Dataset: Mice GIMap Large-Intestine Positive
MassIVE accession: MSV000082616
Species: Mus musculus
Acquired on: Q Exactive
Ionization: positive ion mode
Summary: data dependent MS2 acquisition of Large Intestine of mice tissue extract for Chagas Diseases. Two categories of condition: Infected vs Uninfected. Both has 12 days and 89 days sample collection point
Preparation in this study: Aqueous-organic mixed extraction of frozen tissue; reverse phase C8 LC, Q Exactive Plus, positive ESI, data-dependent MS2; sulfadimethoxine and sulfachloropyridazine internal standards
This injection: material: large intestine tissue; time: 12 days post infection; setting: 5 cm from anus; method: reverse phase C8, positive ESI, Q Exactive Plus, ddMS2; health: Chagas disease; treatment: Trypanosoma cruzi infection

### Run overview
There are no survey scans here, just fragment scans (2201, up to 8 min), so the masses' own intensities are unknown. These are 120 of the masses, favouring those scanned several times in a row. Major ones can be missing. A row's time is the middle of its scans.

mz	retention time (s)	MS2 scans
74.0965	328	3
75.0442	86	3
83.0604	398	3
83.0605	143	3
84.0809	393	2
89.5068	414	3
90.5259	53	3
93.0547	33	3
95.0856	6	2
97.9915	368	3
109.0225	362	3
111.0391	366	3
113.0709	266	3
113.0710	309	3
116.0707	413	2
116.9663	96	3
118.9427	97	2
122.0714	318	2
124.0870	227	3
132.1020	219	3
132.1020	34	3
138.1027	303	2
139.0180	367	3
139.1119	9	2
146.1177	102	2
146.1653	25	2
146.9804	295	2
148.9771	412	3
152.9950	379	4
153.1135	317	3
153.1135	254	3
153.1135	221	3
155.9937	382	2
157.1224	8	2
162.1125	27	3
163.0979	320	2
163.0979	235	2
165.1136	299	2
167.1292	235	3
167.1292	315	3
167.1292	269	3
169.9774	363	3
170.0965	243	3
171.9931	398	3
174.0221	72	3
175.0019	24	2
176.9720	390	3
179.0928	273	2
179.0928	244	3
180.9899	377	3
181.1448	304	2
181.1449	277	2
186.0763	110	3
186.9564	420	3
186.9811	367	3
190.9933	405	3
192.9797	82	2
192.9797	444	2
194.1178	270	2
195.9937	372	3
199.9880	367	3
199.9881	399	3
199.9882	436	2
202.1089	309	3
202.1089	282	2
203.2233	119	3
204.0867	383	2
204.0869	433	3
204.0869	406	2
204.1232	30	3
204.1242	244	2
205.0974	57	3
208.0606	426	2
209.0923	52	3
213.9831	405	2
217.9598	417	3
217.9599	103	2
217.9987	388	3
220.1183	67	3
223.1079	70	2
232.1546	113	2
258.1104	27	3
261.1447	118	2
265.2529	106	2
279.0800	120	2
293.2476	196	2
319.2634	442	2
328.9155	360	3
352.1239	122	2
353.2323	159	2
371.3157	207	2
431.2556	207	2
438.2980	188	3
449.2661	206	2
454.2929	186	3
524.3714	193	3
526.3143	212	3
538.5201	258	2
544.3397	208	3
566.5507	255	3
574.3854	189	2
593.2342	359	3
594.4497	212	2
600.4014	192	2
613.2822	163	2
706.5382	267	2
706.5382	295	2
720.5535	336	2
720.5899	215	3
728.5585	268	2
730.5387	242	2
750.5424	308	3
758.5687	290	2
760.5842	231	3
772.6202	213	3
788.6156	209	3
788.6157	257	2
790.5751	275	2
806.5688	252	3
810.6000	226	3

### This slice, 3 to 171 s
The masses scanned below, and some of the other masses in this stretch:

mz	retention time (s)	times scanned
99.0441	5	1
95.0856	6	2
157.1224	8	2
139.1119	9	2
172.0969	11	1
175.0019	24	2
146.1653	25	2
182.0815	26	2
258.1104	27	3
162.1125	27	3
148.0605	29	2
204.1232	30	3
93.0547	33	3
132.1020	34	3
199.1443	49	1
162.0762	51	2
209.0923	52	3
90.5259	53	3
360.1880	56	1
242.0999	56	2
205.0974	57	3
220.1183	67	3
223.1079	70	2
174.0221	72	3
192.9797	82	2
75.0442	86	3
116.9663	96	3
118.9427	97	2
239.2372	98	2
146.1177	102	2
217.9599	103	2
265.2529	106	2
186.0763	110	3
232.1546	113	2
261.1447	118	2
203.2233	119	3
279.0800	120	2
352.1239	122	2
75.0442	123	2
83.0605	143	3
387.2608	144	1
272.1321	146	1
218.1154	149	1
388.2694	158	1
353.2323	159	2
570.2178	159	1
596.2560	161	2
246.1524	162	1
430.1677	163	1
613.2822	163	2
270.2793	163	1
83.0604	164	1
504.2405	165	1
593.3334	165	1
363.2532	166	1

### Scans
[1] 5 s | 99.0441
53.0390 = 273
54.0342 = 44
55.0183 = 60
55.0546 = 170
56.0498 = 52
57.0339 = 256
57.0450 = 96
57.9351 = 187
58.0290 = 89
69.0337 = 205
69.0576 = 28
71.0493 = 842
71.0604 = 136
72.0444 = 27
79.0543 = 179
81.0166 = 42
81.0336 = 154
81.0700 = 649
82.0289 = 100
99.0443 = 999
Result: The ion is C5H7O2+. May be an in-source fragment. Estimated probability 0.91.
Peak assignments: 99.0443 precursor; 81.0336 C5H5O+ loss of H2O; 71.0493 C4H7O+ loss of CO; 69.0337 C4H5O+ loss of CH2O; 57.0339 C3H5O+ loss of C2H2O; 55.0546 C4H7+ loss of CO2; 55.0183 C3H3O+ loss of C2H4O; 53.0390 C4H5+ loss of CH2O2

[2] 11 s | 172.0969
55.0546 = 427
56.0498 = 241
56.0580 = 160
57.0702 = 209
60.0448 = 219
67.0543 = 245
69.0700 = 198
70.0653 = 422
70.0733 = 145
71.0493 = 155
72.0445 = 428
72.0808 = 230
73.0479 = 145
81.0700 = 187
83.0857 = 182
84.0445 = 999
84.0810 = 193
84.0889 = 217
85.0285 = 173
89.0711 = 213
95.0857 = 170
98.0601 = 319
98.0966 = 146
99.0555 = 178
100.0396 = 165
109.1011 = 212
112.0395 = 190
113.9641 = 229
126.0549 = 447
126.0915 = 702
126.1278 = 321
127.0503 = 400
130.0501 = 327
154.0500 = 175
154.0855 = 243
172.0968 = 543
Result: Likely formula C8H13NO3 ([M+H]+, ion C8H14NO3+). Estimated probability 0.77.
Peak assignments: 172.0968 precursor; 154.0855 C8H12NO2+ loss of H2O; 130.0501 C5H8NO3+ loss of C3H6; 126.0915 C7H12NO+ loss of CH2O2; 126.0549 C6H8NO2+ loss of C2H6O; 112.0395 C5H6NO2+ loss of C3H8O; 100.0396 C4H6NO2+ loss of C4H8O; 98.0966 C6H12N+ loss of C2H2O3; 98.0601 C5H8NO+ loss of C3H6O2; 95.0857 C7H11+ loss of CH3NO3; 85.0285 C4H5O2+ loss of C4H9NO; 84.0810 C5H10N+ loss of C3H4O3; 84.0445 C4H6NO+ loss of C4H8O2; 83.0857 C6H11+ loss of C2H3NO3; 81.0700 C6H9+ loss of C2H5NO3; 72.0808 C4H10N+ loss of C4H4O3; 72.0445 C3H6NO+ loss of C5H8O2; 71.0493 C4H7O+ loss of C4H7NO2; 70.0653 C4H8N+ loss of C4H6O3; 69.0700 C5H9+ loss of C3H5NO3; 67.0543 C5H7+ loss of C3H7NO3; 60.0448 C2H6NO+ loss of C6H8O2; 57.0702 C4H9+ loss of C4H5NO3; 56.0498 C3H6N+ loss of C5H8O3; 55.0546 C4H7+ loss of C4H7NO3

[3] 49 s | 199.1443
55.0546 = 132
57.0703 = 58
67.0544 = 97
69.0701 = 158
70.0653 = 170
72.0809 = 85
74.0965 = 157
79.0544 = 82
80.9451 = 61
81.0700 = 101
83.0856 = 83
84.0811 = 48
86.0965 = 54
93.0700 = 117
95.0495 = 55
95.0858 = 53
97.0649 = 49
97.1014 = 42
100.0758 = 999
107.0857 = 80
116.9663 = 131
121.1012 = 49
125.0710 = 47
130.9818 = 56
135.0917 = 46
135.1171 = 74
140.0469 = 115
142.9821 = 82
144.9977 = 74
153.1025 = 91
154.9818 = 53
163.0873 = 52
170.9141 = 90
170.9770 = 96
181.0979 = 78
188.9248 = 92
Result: The ion is C10H19N2O2+. Estimated probability 0.96.
Peak assignments: 153.1025 C8H13N2O+ loss of C2H6O; 135.0917 C8H11N2+; 125.0710 C6H9N2O+ loss of C4H10O; 121.1012 C9H13+ loss of CH6N2O2; 107.0857 C8H11+ loss of C2H8N2O2; 100.0758 C5H10NO+ loss of C5H9NO; 97.1014 C7H13+ loss of C3H6N2O2; 97.0649 C6H9O+ loss of C4H10N2O; 95.0858 C7H11+ loss of C3H8N2O2; 95.0495 C6H7O+ loss of C4H12N2O; 93.0700 C7H9+ loss of C3H10N2O2; 86.0965 C5H12N+ loss of C5H7NO2; 84.0811 C5H10N+ loss of C5H9NO2; 83.0856 C6H11+ loss of C4H8N2O2; 81.0700 C6H9+ loss of C4H10N2O2; 79.0544 C6H7+ loss of C4H12N2O2; 74.0965 C4H12N+ loss of C6H7NO2; 72.0809 C4H10N+ loss of C6H9NO2; 70.0653 C4H8N+ loss of C6H11NO2; 69.0701 C5H9+ loss of C5H10N2O2; 67.0544 C5H7+ loss of C5H12N2O2; 57.0703 C4H9+ loss of C6H10N2O2; 55.0546 C4H7+ loss of C6H12N2O2

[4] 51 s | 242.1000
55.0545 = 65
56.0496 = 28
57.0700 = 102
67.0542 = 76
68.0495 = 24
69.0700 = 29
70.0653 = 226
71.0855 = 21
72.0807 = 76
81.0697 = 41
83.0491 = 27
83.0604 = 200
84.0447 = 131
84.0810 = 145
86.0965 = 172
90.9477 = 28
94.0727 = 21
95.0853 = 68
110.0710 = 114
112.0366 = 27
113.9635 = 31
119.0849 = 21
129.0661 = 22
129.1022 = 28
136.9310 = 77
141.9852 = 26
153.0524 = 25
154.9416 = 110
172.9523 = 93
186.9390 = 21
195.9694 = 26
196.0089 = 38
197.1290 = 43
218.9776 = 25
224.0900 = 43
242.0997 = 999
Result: Likely formula C9H17NO5 ([M+Na]+, ion C9H17NNaO5+). Estimated probability 0.92.
Peak assignments: 242.0997 precursor; 224.0900 C9H15NNaO4+ loss of H2O; 153.0524 C6H10NaO3+ loss of C3H7NO2; 119.0849 C9H11+; 112.0366 C3H7NNaO2+ loss of C6H10O3; 95.0853 C7H11+ loss of C2H6NNaO5; 86.0965 C5H12N+ loss of C4H5NaO5; 84.0810 C5H10N+ loss of C4H7NaO5; 84.0447 C4H6NO+ loss of C5H11NaO4; 83.0491 C5H7O+ loss of C4H10NNaO4; 81.0697 C6H9+ loss of C3H8NNaO5; 72.0807 C4H10N+ loss of C5H7NaO5; 71.0855 C5H11+ loss of C4H6NNaO5; 70.0653 C4H8N+ loss of C5H9NaO5; 69.0700 C5H9+ loss of C4H8NNaO5; 68.0495 C4H6N+ loss of C5H11NaO5; 67.0542 C5H7+ loss of C4H10NNaO5; 57.0700 C4H9+ loss of C5H8NNaO5; 56.0496 C3H6N+ loss of C6H11NaO5; 55.0545 C4H7+ loss of C5H10NNaO5
Structure candidates for C9H17NO5 [M+Na]+, most likely first: 0.18 pantothenic acid, CC(C)(CO)C(O)C(=O)NCCC(=O)O; 0.03 3-[(2,4-dihydroxy-4-methylpentanoyl)amino]propanoic acid, CC(C)(O)CC(O)C(=O)NCCC(=O)O; 0.79 something else

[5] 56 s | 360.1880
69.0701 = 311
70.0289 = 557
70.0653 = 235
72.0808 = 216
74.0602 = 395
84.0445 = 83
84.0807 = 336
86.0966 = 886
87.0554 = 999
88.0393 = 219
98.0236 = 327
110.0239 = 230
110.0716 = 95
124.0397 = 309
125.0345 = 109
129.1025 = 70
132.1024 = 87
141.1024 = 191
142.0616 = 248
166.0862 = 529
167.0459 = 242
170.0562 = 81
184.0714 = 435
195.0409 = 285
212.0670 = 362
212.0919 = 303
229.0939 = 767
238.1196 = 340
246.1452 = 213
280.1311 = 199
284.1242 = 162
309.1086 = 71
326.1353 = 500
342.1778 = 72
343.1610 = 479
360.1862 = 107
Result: Formula C14H25N5O6 ([M+H]+), rings plus double bonds: 5. No structure assigned.
Peak assignments: 360.1862 precursor; 343.1610 C14H23N4O6+ loss of NH3; 342.1778 C14H24N5O5+ loss of H2O; 284.1242 C12H18N3O5+ loss of C2H8N2O; 246.1452 C10H20N3O4+ loss of C4H6N2O2; 238.1196 C11H16N3O3+ loss of C3H10N2O3; 229.0939 C8H13N4O4+ loss of C6H13NO2; 212.0919 C10H14NO4+ loss of C4H12N4O2; 212.0670 C8H10N3O4+ loss of C6H16N2O2; 195.0409 C8H7N2O4+; 184.0714 C7H10N3O3+ loss of C7H16N2O3; 170.0562 C6H8N3O3+ loss of C8H18N2O3; 167.0459 C7H7N2O3+ loss of C7H19N3O3; 166.0862 C9H12NO2+ loss of C5H14N4O4; 142.0616 C5H8N3O2+; 141.1024 C7H13N2O+; 132.1024 C6H14NO2+; 129.1025 C6H13N2O+; 125.0345 C5H5N2O2+; 124.0397 C6H6NO2+; 110.0716 C5H8N3+; 110.0239 C5H4NO2+; 98.0236 C4H4NO2+; 88.0393 C3H6NO2+; 87.0554 C3H7N2O+; 86.0966 C5H12N+; 84.0807 C5H10N+; 84.0445 C4H6NO+; 74.0602 C3H8NO+; 72.0808 C4H10N+; 70.0653 C4H8N+; 70.0289 C3H4NO+; 69.0701 C5H9+

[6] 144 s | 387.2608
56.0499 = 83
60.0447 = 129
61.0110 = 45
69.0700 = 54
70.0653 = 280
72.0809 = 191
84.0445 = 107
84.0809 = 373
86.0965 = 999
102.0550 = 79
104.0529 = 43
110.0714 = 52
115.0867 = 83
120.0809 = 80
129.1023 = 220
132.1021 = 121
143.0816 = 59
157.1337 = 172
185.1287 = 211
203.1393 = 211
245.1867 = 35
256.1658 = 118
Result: Likely formula C18H34N4O5 ([M+H]+, ion C18H35N4O5+). Estimated probability 0.90.
Peak assignments: 256.1658 C12H22N3O3+ loss of C6H13NO2; 203.1393 C9H19N2O3+ loss of C9H16N2O2; 185.1287 C9H17N2O2+; 157.1337 C8H17N2O+; 143.0816 C6H11N2O2+; 132.1021 C6H14NO2+; 129.1023 C6H13N2O+; 120.0809 C8H10N+; 115.0867 C5H11N2O+; 110.0714 C5H8N3+; 102.0550 C4H8NO2+; 86.0965 C5H12N+; 84.0809 C5H10N+; 84.0445 C4H6NO+; 72.0809 C4H10N+; 70.0653 C4H8N+; 69.0700 C5H9+; 60.0447 C2H6NO+; 56.0499 C3H6N+
Structure candidates for C18H34N4O5 [M+H]+, most likely first: 0.09 CCC(C)C(N)C(=O)NC(C)C(=O)NC(C)C(=O)NC(C(=O)O)C(C)CC; 0.06 CCC(C)C(NC(=O)C(NC(=O)C(C)NC(=O)C(C)N)C(C)CC)C(=O)O; 0.03 CCC(C)C(NC(=O)C(C)NC(=O)C(C)NC(=O)C(N)CC(C)C)C(=O)O (in silico); 0.82 something else

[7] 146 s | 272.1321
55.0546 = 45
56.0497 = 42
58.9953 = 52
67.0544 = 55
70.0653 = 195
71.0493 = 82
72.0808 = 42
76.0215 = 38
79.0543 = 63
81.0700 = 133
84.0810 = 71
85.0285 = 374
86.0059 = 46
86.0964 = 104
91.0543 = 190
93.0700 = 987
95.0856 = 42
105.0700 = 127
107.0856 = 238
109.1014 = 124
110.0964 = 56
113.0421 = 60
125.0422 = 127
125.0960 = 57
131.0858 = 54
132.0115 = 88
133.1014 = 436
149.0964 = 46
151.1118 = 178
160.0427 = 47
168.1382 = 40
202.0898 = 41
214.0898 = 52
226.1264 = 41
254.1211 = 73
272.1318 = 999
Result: Ion C13H22NO3S+; neutral C13H21NO3S, RDBE 4; structure open.
Peak assignments: 272.1318 precursor; 254.1211 C13H20NO2S+ loss of H2O; 226.1264 C12H20NOS+ loss of CH2O2; 214.0898 C10H16NO2S+ loss of C3H6O; 202.0898 C9H16NO2S+ loss of C4H6O; 168.1382 C10H18NO+ loss of C3H4O2S; 160.0427 C6H10NO2S+ loss of C7H12O; 151.1118 C10H15O+ loss of C3H7NO2S; 149.0964 C10H13O+ loss of C3H9NO2S; 133.1014 C10H13+ loss of C3H9NO3S; 132.0115 C4H6NO2S+ loss of C9H16O; 131.0858 C10H11+; 125.0960 C8H13O+ loss of C5H9NO2S; 125.0422 C7H9S+ loss of C6H13NO3; 113.0421 C6H9S+ loss of C7H13NO3; 110.0964 C7H12N+ loss of C6H10O3S; 109.1014 C8H13+ loss of C5H9NO3S; 107.0856 C8H11+ loss of C5H11NO3S; 105.0700 C8H9+ loss of C5H13NO3S; 95.0856 C7H11+ loss of C6H11NO3S; 93.0700 C7H9+ loss of C6H13NO3S; 91.0543 C7H7+ loss of C6H15NO3S; 86.0964 C5H12N+ loss of C8H10O3S; 86.0059 C3H4NS+ loss of C10H18O3; 85.0285 C4H5O2+ loss of C9H17NOS; 84.0810 C5H10N+ loss of C8H12O3S; 81.0700 C6H9+ loss of C7H13NO3S; 79.0543 C6H7+ loss of C7H15NO3S; 72.0808 C4H10N+; 71.0493 C4H7O+; 70.0653 C4H8N+; 67.0544 C5H7+; 58.9953 C2H3S+; 56.0497 C3H6N+; 55.0546 C4H7+

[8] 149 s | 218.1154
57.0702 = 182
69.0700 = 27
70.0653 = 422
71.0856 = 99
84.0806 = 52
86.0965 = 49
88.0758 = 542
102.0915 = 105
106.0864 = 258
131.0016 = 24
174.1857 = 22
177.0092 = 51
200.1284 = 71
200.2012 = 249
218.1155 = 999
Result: The ion is C11H17NNaO2+. This ion alone may not settle the call. Estimated probability 0.90.
Peak assignments: 218.1155 precursor; 106.0864 C4H12NO2+ loss of C7H5Na; 102.0915 C5H12NO+ loss of C6H5NaO; 88.0758 C4H10NO+ loss of C7H7NaO; 86.0965 C5H12N+ loss of C6H5NaO2; 84.0806 C5H10N+ loss of C6H7NaO2; 71.0856 C5H11+ loss of C6H6NNaO2; 70.0653 C4H8N+ loss of C7H9NaO2; 69.0700 C5H9+ loss of C6H8NNaO2; 57.0702 C4H9+ loss of C7H8NNaO2

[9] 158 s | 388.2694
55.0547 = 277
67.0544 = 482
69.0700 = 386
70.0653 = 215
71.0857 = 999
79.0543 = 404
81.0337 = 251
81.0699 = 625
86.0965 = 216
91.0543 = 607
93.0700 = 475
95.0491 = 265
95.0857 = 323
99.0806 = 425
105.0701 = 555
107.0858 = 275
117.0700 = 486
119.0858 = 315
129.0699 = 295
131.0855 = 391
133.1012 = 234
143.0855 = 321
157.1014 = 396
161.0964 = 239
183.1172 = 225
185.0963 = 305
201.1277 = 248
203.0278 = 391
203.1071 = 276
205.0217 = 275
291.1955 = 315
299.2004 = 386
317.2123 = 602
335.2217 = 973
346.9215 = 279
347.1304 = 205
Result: The ion is C20H38NO6+. Estimated probability 0.96.
Peak assignments: 335.2217 C20H31O4+ loss of 2 H2O + NH3; 317.2123 C20H29O3+; 299.2004 C20H27O2+; 291.1955 C18H27O3+; 203.1071 C13H15O2+; 201.1277 C14H17O+; 185.0963 C13H13O+; 183.1172 C14H15+; 161.0964 C11H13O+; 157.1014 C12H13+; 143.0855 C11H11+; 133.1012 C10H13+; 131.0855 C10H11+; 129.0699 C10H9+; 119.0858 C9H11+; 117.0700 C9H9+; 107.0858 C8H11+; 105.0701 C8H9+; 99.0806 C6H11O+; 95.0857 C7H11+; 95.0491 C6H7O+; 93.0700 C7H9+; 91.0543 C7H7+; 81.0699 C6H9+; 81.0337 C5H5O+; 79.0543 C6H7+; 71.0857 C5H11+; 69.0700 C5H9+; 67.0544 C5H7+; 55.0547 C4H7+

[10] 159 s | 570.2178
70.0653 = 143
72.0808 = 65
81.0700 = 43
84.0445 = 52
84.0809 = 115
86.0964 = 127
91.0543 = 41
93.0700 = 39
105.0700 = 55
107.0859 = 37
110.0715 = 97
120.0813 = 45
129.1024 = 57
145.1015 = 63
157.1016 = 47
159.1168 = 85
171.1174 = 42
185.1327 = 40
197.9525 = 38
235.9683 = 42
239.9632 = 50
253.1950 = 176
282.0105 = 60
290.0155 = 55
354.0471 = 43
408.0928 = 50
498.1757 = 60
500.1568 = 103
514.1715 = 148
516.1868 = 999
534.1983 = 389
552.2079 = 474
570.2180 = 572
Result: Precursor ion composition C26H36NO13+; no structure assigned.
Peak assignments: 570.2180 precursor; 552.2079 C26H34NO12+ loss of H2O; 534.1983 C26H32NO11+ loss of 2 H2O; 516.1868 C26H30NO10+ loss of 3 H2O; 500.1568 C25H26NO10+; 498.1757 C26H28NO9+; 408.0928 C18H18NO10+ loss of C8H18O3; 354.0471 C14H12NO10+; 290.0155 C9H8NO10+; 282.0105 C7H8NO11+; 253.1950 C19H25+; 239.9632 C4H2NO11+; 185.1327 C14H17+; 171.1174 C13H15+; 159.1168 C12H15+; 157.1016 C12H13+; 145.1015 C11H13+; 120.0813 C8H10N+; 105.0700 C8H9+; 91.0543 C7H7+; 86.0964 C5H12N+; 84.0809 C5H10N+; 84.0445 C4H6NO+; 81.0700 C6H9+; 72.0808 C4H10N+; 70.0653 C4H8N+

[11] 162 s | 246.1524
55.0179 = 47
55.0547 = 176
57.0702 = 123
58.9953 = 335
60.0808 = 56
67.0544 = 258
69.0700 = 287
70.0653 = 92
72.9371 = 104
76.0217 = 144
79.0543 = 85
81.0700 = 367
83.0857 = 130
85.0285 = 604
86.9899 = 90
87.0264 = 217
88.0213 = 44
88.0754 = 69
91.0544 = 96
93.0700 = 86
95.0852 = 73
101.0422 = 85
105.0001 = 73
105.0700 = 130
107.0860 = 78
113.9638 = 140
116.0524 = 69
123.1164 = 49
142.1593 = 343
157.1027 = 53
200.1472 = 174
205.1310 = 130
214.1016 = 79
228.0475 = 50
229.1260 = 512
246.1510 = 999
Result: Tentatively 2-octyl-1,3-thiazolidine-4-carboxylic acid, CCCCCCCCC1NC(C(=O)O)CS1 (C12H23NO2S, [M+H]+). Estimated probability 0.62. Class: Carboxylic acids and derivatives.
Peak assignments: 246.1510 precursor; 229.1260 C12H21O2S+ loss of NH3; 200.1472 C11H22NS+ loss of CH2O2; 142.1593 C9H20N+ loss of C3H4O2S; 123.1164 C9H15+ loss of C3H9NO2S; 116.0524 C5H10NS+ loss of C7H14O2; 107.0860 C8H11+; 105.0700 C8H9+; 105.0001 C3H5O2S+ loss of C9H19N; 101.0422 C5H9S+ loss of C7H15NO2; 95.0852 C7H11+ loss of C5H13NO2S; 93.0700 C7H9+; 91.0544 C7H7+; 88.0754 C4H10NO+ loss of C8H14OS; 88.0213 C3H6NS+ loss of C9H18O2; 87.0264 C4H7S+ loss of C8H17NO2; 86.9899 C3H3OS+ loss of C9H21NO; 85.0285 C4H5O2+ loss of C8H19NS; 83.0857 C6H11+ loss of C6H13NO2S; 81.0700 C6H9+ loss of C6H15NO2S; 79.0543 C6H7+; 76.0217 C2H6NS+ loss of C10H18O2; 70.0653 C4H8N+ loss of C8H16O2S; 69.0700 C5H9+ loss of C7H15NO2S; 67.0544 C5H7+ loss of C7H17NO2S; 60.0808 C3H10N+ loss of C9H14O2S; 58.9953 C2H3S+ loss of C10H21NO2; 57.0702 C4H9+ loss of C8H15NO2S; 55.0547 C4H7+ loss of C8H17NO2S; 55.0179 C3H3O+ loss of C9H21NOS
Structure candidates for C12H23NO2S [M+H]+, most likely first: 0.62 2-octyl-1,3-thiazolidine-4-carboxylic acid, CCCCCCCCC1NC(C(=O)O)CS1; 0.38 something else

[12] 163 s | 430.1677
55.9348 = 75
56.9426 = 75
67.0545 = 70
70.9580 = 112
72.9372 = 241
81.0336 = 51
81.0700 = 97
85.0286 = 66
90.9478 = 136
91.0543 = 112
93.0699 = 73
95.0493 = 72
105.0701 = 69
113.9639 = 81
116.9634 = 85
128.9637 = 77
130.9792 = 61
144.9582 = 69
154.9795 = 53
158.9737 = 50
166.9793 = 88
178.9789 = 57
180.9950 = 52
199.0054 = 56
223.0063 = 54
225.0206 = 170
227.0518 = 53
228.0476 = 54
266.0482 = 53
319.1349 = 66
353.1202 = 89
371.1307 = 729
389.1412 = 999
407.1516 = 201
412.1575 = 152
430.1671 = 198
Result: Likely iron adduct ion: FeC16H38O7S+. Estimated probability 0.70.

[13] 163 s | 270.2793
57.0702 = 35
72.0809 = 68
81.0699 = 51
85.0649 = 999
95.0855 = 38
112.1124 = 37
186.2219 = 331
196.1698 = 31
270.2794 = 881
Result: The ion is C17H36NO+. Estimated probability 1.00.
Peak assignments: 270.2794 precursor; 186.2219 C12H28N+ loss of C5H8O; 85.0649 C5H9O+ loss of C12H27N; 81.0699 C6H9+; 72.0809 C4H10N+ loss of C13H26O
Structure candidates for C17H35NO [M+H]+, most likely first: 0.15 CCCCCCCCCCCCNCCCC(C)=O (in silico); 0.85 something else

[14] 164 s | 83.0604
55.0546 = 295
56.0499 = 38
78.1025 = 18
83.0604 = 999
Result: Likely formula C4H6N2 ([M+H]+, ion C4H7N2+).

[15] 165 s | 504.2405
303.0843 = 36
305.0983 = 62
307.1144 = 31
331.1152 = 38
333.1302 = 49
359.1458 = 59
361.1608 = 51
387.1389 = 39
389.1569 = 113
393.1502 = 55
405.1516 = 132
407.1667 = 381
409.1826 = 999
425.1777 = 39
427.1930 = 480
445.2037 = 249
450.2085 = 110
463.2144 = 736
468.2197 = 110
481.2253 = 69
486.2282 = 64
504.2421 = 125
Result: Neutral losses: 2 H2O to 468.2197, 3 H2O to 450.2085. Candidate ion formulas, none certain: C18H38N3O13+ 0.81. The first would be C18H37N3O13 as [M+H]+. If C18H38N3O13+: assigned product ions: 486.2282 C18H36N3O12+, 468.2197 C18H34N3O11+, 463.2144 C16H35N2O13+, 450.2085 C18H32N3O10+, 445.2037 C16H33N2O12+, 427.1930 C16H31N2O11+, 409.1826 C16H29N2O10+, 407.1667 C16H27N2O10+, 405.1516 C16H25N2O10+, 393.1502 C15H25N2O10+, 389.1569 C16H25N2O9+, 361.1608 C15H25N2O8+, 359.1458 C15H23N2O8+. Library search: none.

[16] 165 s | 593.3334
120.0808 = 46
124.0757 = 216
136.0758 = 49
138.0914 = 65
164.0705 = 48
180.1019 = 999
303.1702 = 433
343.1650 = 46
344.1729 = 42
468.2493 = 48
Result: [M+H]+ of C33H44N4O6, probably Urobilinogen, CCC1=C(C)C(Cc2[nH]c(Cc3[nH]c(CC4NC(=O)C(C)=C4CC)c(C)c3CCC(=O)O)c(CCC(=O)O)c2C)NC1=O. Estimated probability 0.71. Class: Tetrapyrroles and derivatives.
Peak assignments: 468.2493 C26H34N3O5+ loss of C7H11NO; 343.1650 C19H23N2O4+; 303.1702 C17H23N2O3+; 180.1019 C10H14NO2+; 164.0705 C9H10NO2+; 138.0914 C8H12NO+; 136.0758 C8H10NO+; 124.0757 C7H10NO+; 120.0808 C8H10N+
Structure candidates for C33H44N4O6 [M+H]+, most likely first: 0.71 Urobilinogen, CCC1=C(C)C(Cc2[nH]c(Cc3[nH]c(CC4NC(=O)C(C)=C4CC)c(C)c3CCC(=O)O)c(CCC(=O)O)c2C)NC1=O; 0.06 CCC1=C(C)C(Cc2[nH]c(Cc3[nH]c(CC4NC(=O)C(CC)=C4C)c(C)c3CCC(=O)O)c(CCC(=O)O)c2C)NC1=O; 0.23 something else

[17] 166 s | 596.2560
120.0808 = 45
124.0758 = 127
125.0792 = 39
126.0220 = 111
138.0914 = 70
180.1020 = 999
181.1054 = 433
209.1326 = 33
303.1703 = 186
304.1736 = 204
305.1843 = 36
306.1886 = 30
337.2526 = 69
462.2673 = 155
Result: Ion formula probably C26H46NO10S2+. Estimated probability 0.53.
Peak assignments: 337.2526 C24H33O+; 304.1736 C18H26NOS+; 180.1020 C10H14NO2+; 138.0914 C8H12NO+; 126.0220 C2H8NO3S+; 124.0758 C7H10NO+; 120.0808 C8H10N+

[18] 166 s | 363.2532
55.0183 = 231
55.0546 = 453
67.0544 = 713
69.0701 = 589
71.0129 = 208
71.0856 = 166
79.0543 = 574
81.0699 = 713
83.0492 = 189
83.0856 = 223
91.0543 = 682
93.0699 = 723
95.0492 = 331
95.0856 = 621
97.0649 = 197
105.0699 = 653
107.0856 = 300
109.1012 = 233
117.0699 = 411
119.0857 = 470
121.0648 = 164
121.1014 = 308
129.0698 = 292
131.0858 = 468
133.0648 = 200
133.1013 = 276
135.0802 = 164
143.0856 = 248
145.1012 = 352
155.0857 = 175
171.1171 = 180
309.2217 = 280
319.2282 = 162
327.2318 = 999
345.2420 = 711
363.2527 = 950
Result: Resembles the [M+H-H2O]+ spectrum of Prostaglandin E2 (CCCCCC(O)C=CC1C(O)CC(=O)C1CC=CCCCC(=O)O, m/z 335.2217); the precursor differs by +C2H4. Ion formula C22H35O4+. Treat the relationship as a lead only.
Peak assignments: 363.2527 precursor; 345.2420 C22H33O3+ loss of H2O; 327.2318 C22H31O2+ loss of 2 H2O; 309.2217 C22H29O+ loss of 3 H2O; 171.1171 C13H15+ loss of C9H20O4; 155.0857 C12H11+; 145.1012 C11H13+; 143.0856 C11H11+; 135.0802 C9H11O+; 133.1013 C10H13+; 133.0648 C9H9O+; 131.0858 C10H11+; 129.0698 C10H9+; 121.1014 C9H13+; 119.0857 C9H11+; 117.0699 C9H9+; 109.1012 C8H13+; 107.0856 C8H11+; 105.0699 C8H9+; 97.0649 C6H9O+; 95.0856 C7H11+; 95.0492 C6H7O+; 93.0699 C7H9+; 91.0543 C7H7+; 83.0856 C6H11+; 83.0492 C5H7O+; 81.0699 C6H9+; 79.0543 C6H7+; 71.0129 C3H3O2+; 69.0701 C5H9+; 67.0544 C5H7+; 55.0546 C4H7+; 55.0183 C3H3O+

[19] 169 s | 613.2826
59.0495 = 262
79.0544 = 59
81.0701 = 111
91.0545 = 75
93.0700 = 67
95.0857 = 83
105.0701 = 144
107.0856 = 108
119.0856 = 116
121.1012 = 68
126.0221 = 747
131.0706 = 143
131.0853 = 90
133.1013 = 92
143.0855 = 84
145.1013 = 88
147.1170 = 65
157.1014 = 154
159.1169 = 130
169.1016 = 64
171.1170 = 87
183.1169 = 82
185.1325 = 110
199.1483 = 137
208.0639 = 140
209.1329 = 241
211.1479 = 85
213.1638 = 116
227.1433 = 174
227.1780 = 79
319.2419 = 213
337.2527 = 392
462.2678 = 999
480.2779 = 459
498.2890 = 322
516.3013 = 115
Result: The ion is C26H49N2O10S2+. Estimated probability 0.97.
Peak assignments: 516.3013 C26H46NO7S+ loss of H3NO3S; 227.1433 C16H19O+; 213.1638 C16H21+; 211.1479 C16H19+; 208.0639 C7H14NO4S+; 199.1483 C15H19+; 185.1325 C14H17+; 183.1169 C14H15+; 171.1170 C13H15+; 169.1016 C13H13+; 159.1169 C12H15+; 157.1014 C12H13+; 147.1170 C11H15+; 145.1013 C11H13+; 143.0855 C11H11+; 133.1013 C10H13+; 131.0853 C10H11+; 131.0706 C6H11O3+; 126.0221 C2H8NO3S+; 121.1012 C9H13+; 119.0856 C9H11+; 107.0856 C8H11+; 105.0701 C8H9+; 95.0857 C7H11+; 93.0700 C7H9+; 91.0545 C7H7+; 81.0701 C6H9+; 79.0544 C6H7+; 59.0495 C3H7O+

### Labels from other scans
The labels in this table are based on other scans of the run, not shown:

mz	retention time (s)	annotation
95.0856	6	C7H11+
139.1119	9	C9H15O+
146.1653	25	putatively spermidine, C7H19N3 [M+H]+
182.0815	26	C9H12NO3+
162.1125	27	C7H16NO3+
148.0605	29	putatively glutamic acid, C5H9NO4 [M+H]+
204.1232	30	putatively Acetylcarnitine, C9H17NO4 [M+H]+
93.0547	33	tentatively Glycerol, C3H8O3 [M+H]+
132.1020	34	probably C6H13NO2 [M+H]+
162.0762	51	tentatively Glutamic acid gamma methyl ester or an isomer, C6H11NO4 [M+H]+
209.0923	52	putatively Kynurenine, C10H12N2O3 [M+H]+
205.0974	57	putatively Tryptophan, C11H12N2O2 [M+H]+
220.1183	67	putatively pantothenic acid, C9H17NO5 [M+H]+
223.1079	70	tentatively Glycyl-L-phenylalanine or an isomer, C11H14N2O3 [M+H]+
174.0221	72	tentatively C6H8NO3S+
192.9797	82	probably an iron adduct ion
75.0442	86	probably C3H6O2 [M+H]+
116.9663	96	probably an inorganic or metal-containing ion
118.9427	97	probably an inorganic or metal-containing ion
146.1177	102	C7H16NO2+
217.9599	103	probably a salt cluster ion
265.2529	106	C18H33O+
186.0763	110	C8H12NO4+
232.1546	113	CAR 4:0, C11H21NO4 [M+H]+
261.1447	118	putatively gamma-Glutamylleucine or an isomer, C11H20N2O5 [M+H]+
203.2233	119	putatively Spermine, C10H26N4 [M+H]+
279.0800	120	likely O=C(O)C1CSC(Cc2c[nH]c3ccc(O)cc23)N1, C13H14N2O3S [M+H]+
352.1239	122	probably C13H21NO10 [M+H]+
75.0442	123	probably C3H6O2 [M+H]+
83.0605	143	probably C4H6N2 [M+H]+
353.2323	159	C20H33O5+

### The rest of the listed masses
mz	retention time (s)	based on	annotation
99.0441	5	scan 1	C5H7O2+
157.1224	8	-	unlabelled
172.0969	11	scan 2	probably C8H13NO3 [M+H]+
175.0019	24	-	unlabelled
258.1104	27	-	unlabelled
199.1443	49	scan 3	C10H19N2O2+
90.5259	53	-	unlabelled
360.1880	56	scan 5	probably C14H25N5O6 [M+H]+
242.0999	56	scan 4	probably C9H17NO5 [M+Na]+
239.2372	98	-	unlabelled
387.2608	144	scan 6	probably C18H34N4O5 [M+H]+
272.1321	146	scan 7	C13H22NO3S+
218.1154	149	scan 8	probably C11H17NNaO2+
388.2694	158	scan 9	C20H38NO6+
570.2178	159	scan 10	C26H36NO13+
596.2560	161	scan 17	tentatively C26H46NO10S2+
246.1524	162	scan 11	tentatively 2-octyl-1,3-thiazolidine-4-carboxylic acid, C12H23NO2S [M+H]+
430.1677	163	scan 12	probably an iron adduct ion
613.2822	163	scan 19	C26H49N2O10S2+
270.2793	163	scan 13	C17H36NO+
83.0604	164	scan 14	probably C4H6N2 [M+H]+
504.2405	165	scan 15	unlabelled
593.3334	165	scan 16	likely Urobilinogen, C33H44N4O6 [M+H]+
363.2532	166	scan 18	C22H35O4+